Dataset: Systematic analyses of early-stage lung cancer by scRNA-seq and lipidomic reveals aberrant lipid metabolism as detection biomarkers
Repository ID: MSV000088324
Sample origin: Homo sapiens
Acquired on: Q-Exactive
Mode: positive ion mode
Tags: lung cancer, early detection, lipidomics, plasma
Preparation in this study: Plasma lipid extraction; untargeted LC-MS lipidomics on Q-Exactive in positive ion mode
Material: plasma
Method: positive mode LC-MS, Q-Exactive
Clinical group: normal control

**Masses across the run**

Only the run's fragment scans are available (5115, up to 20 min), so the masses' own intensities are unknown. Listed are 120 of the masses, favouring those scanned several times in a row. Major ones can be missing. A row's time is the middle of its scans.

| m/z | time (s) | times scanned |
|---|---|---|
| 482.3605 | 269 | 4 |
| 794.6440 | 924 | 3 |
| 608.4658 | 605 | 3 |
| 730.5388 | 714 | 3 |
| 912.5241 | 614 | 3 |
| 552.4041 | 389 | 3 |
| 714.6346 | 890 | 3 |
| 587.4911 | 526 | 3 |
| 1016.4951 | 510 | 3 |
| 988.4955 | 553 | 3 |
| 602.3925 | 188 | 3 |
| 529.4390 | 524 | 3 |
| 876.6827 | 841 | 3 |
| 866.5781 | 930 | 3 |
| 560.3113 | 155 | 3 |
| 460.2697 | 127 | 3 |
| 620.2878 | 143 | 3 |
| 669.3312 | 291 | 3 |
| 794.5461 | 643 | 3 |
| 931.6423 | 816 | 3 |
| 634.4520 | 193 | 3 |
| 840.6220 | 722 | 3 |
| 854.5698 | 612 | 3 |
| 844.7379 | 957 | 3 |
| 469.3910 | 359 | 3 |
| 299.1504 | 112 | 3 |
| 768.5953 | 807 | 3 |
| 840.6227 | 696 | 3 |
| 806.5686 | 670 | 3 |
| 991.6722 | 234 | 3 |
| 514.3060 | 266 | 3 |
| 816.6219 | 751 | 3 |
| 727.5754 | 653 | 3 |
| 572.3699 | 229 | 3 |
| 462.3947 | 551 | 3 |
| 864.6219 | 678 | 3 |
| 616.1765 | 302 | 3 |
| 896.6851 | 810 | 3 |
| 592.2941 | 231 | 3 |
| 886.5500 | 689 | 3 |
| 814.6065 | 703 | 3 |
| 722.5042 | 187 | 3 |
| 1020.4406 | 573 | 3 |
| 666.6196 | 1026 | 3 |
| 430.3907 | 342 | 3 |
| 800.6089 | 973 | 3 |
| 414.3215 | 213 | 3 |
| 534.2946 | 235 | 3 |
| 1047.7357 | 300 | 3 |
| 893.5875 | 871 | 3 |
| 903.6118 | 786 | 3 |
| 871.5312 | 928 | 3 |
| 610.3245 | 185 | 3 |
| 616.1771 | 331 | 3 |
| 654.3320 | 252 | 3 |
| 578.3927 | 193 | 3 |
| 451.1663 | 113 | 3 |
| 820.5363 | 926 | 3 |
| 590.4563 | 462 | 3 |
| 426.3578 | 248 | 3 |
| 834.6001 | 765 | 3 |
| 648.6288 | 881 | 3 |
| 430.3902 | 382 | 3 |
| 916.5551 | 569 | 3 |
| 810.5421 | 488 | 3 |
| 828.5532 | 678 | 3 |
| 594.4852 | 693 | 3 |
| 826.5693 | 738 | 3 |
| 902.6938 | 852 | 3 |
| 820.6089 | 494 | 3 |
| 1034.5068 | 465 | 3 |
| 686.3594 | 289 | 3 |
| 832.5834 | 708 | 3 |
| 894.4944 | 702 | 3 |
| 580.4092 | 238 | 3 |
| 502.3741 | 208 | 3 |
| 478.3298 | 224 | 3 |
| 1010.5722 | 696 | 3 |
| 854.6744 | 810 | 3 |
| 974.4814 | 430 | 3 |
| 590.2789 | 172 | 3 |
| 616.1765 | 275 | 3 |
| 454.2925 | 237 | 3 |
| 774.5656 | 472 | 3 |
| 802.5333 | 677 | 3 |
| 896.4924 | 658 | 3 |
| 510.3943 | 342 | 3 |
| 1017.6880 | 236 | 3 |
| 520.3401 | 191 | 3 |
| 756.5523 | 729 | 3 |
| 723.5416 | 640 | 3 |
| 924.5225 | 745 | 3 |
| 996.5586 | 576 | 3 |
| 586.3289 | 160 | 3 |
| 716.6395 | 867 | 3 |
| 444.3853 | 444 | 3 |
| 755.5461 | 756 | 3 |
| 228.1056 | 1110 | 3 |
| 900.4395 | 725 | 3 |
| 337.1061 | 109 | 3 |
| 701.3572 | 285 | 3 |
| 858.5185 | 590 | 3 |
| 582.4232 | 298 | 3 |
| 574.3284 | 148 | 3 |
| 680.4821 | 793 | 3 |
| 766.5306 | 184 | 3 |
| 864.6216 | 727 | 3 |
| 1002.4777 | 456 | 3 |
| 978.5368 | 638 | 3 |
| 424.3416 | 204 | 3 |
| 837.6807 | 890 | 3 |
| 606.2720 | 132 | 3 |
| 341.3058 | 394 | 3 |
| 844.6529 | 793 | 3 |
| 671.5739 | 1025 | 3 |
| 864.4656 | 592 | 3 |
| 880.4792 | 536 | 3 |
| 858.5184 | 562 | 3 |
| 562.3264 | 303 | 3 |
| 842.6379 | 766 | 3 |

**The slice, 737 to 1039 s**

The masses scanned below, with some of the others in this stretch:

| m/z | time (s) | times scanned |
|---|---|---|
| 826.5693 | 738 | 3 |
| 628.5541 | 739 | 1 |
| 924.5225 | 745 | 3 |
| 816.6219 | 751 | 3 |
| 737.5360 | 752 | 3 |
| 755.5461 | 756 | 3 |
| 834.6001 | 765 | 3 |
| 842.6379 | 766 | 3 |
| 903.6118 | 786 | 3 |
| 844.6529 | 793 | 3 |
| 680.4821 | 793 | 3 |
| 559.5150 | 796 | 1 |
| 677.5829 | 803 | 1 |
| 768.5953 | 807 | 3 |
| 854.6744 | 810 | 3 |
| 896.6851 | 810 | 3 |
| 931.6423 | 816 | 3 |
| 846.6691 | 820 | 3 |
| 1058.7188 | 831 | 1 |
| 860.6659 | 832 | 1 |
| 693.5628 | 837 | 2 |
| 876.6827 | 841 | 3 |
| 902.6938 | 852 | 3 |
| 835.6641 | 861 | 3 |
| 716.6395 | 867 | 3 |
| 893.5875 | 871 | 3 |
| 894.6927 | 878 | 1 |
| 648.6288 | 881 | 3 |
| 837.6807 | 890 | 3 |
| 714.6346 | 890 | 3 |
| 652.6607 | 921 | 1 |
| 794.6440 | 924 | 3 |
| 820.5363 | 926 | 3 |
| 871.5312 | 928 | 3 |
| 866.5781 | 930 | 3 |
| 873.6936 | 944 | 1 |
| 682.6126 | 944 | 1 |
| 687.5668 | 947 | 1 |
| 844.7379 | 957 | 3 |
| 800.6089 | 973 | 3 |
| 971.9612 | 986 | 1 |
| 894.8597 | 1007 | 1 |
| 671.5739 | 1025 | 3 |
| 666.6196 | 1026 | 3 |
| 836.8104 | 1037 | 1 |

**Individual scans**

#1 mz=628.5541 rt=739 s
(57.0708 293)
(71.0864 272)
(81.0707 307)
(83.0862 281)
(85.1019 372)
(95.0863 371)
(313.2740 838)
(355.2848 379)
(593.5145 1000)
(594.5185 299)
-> Best ion formula, uncertain: C37H74NO6+.
Peak formulas, by exact mass: 593.5145: C37H69O5+ loss of H2O + NH3; 355.2848: C21H39O4+; 313.2740: C19H37O3+; 95.0863: C7H11+; 85.1019: C6H13+; 83.0862: C6H11+; 81.0707: C6H9+; 71.0864: C5H11+; 57.0708: C4H9+

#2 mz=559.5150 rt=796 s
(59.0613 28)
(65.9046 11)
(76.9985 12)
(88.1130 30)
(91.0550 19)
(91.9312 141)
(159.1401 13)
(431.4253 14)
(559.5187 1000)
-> Best ion formula, uncertain: C34H68N2NaO2+. Another ion of the same compound would help confirm this.

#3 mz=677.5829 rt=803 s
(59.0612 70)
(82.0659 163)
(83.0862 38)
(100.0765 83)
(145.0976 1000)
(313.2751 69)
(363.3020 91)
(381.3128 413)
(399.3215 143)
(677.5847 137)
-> The ion is C41H77N2O5+. Another ion of the same compound would help confirm this. Confidence 0.93.
Peak formulas, by exact mass: 677.5847: C41H77N2O5+ precursor; 399.3215: C22H43N2O4+; 381.3128: C22H41N2O3+; 363.3020: C22H39N2O2+; 313.2751: C19H37O3+; 145.0976: C6H13N2O2+; 100.0765: C5H10NO+; 82.0659: C5H8N+; 59.0612: C2H7N2+

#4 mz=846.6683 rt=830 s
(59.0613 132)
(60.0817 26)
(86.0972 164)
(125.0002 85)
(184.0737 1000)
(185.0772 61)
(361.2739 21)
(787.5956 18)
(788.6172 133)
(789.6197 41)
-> Low-mass fragments fit 86.0972 C5H12N+, 59.0613 C2H7N2+.

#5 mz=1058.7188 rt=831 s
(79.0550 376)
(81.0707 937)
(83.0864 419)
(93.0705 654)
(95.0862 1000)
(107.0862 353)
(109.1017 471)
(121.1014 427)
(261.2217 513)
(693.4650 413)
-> Low-mass fragments fit 109.1017 C8H13+, 107.0862 C8H11+, 95.0862 C7H11+, 93.0705 C7H9+, 83.0864 C6H11+, 81.0707 C6H9+, 79.0550 C6H7+.

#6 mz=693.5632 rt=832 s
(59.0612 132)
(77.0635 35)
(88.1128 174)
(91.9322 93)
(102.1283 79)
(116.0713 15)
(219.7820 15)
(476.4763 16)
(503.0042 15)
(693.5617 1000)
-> The ion is C40H78NaO7+. Another ion of the same compound would help confirm this.

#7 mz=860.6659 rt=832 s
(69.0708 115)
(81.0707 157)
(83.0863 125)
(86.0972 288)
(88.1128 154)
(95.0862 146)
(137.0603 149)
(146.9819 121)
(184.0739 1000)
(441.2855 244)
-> Low-mass fragments fit 95.0862 C7H11+, 88.1128 C5H14N+, 86.0972 C5H12N+, 83.0863 C6H11+, 81.0707 C6H9+, 69.0708 C5H9+.

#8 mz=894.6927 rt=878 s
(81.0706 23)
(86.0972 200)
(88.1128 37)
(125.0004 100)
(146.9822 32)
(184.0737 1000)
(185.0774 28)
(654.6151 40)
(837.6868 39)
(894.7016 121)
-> Likely formula C52H96NO8P ([M+H]+, ion C52H97NO8P+). Confidence 0.98. Likely class: Glycerophospholipids.
Peak formulas, by exact mass: 894.7016: C52H97NO8P+ precursor; 125.0004: C2H6O4P+; 86.0972: C5H12N+

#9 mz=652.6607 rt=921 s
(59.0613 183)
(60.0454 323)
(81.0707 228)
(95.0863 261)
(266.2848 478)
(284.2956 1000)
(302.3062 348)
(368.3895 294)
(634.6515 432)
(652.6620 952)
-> C42H85NO3, [M+H]+: Cer 42:0;O2 or an isomer (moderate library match). Class: ceramide.
Peak formulas, by exact mass: 652.6620: C42H86NO3+ precursor; 634.6515: C42H84NO2+ loss of H2O; 368.3895: C24H50NO+; 302.3062: C18H40NO2+; 284.2956: C18H38NO+; 266.2848: C18H36N+; 95.0863: C7H11+

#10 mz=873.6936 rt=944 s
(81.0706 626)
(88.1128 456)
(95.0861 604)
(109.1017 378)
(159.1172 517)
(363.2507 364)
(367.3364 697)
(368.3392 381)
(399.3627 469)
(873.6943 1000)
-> Best ion formula, uncertain: C55H94NaO6+.
Peak formulas, by exact mass: 873.6943: C55H94NaO6+ precursor; 363.2507: C20H36NaO4+; 159.1172: C12H15+; 109.1017: C8H13+; 95.0861: C7H11+; 81.0706: C6H9+

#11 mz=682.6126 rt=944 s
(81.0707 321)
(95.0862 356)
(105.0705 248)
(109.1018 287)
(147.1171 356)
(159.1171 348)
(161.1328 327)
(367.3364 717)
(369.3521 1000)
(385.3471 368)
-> Likely the lipid CE 18:2;O (C45H76O3, [M+NH4]+). Confidence 0.81.
Peak formulas, by exact mass: 385.3471: C27H45O+; 369.3521: C27H45+; 367.3364: C27H43+; 161.1328: C12H17+; 159.1171: C12H15+; 147.1171: C11H15+; 109.1018: C8H13+; 105.0705: C8H9+; 95.0862: C7H11+; 81.0707: C6H9+

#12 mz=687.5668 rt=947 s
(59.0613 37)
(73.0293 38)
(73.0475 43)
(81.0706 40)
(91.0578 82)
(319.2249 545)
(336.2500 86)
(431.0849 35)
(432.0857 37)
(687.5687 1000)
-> Appears at about the same time as scan 11, and together they fit one molecule, C45H76O3, as [M+NH4]+ there and [M+Na]+ here. Likely the lipid CE 18:2;O (C45H76O3, [M+Na]+). Confidence 0.77.
Peak formulas, by exact mass: 687.5687: C45H76NaO3+ precursor; 319.2249: C18H32NaO3+; 81.0706: C6H9+; 73.0293: C3H5O2+

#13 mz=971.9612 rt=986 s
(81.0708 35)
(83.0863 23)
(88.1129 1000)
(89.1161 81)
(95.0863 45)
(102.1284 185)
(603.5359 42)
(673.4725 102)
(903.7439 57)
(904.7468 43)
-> Low-mass fragments fit 102.1284 C6H16N+, 88.1129 C5H14N+.

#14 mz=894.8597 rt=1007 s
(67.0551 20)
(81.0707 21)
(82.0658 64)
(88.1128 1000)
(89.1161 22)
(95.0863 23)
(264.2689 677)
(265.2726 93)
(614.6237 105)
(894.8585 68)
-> Low-mass fragments fit 88.1128 C5H14N+, 82.0658 C5H8N+.

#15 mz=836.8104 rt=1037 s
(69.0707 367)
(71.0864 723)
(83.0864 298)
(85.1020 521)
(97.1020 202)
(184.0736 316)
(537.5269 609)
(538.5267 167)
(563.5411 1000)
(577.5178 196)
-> C53H102O5, [M+NH4]+: TG O-50:1 or an isomer (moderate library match). Belongs to ether triacylglycerol.
Peak formulas, by exact mass: 563.5411: C37H71O3+; 537.5269: C35H69O3+; 97.1020: C7H13+; 85.1020: C6H13+; 83.0864: C6H11+; 71.0864: C5H11+

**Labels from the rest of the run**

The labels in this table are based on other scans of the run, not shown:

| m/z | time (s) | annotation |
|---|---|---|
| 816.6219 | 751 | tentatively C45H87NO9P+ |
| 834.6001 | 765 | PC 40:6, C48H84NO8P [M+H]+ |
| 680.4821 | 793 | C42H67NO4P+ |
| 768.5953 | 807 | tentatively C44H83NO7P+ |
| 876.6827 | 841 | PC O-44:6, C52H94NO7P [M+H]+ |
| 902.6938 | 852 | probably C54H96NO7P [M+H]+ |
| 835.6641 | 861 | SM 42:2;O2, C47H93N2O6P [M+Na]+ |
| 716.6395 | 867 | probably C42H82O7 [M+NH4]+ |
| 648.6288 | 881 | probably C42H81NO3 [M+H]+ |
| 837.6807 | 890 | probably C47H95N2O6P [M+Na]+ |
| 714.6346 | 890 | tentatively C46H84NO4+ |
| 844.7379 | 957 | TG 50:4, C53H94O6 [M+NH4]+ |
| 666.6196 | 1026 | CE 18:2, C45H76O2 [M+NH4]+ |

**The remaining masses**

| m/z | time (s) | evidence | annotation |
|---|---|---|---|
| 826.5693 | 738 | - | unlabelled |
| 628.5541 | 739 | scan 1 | tentatively C37H74NO6+ |
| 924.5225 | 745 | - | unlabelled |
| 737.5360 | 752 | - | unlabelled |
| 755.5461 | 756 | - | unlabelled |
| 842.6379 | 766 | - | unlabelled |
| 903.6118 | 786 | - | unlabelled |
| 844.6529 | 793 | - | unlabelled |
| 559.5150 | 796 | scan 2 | tentatively C34H68N2NaO2+ |
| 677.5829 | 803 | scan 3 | probably C41H77N2O5+ |
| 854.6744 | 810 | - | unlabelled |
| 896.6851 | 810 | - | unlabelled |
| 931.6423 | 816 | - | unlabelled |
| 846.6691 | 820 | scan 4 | unlabelled |
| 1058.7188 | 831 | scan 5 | unlabelled |
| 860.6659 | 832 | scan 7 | unlabelled |
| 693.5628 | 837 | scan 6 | probably C40H78NaO7+ |
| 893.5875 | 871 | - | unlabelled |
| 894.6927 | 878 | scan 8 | probably C52H96NO8P [M+H]+ |
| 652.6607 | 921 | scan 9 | tentatively Cer 42:0;O2 or an isomer, C42H85NO3 [M+H]+ |
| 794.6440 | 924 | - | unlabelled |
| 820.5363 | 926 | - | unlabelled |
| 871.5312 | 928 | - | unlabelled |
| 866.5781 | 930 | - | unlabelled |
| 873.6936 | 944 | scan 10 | tentatively C55H94NaO6+ |
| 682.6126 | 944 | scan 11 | likely CE 18:2;O, C45H76O3 [M+NH4]+ |
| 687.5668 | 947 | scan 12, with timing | probably [M+Na]+ of the molecule that gives 682.6126 (likely CE 18:2;O) |
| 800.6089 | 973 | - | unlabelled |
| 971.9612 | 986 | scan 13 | unlabelled |
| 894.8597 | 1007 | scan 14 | unlabelled |
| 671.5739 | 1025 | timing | probably [M+Na]+ of the molecule that gives 666.6196 (CE 18:2) |
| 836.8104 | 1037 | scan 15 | tentatively TG O-50:1 or an isomer, C53H102O5 [M+NH4]+ |

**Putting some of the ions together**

- At 944 s, 2 masses probably come from one molecule, likely CE 18:2;O (C45H76O3): 682.6126 [M+NH4]+ and 687.5668 [M+Na]+.
- At 1026 s, 2 masses probably come from one molecule, CE 18:2 (C45H76O2): 666.6196 [M+NH4]+ and 671.5739 [M+Na]+.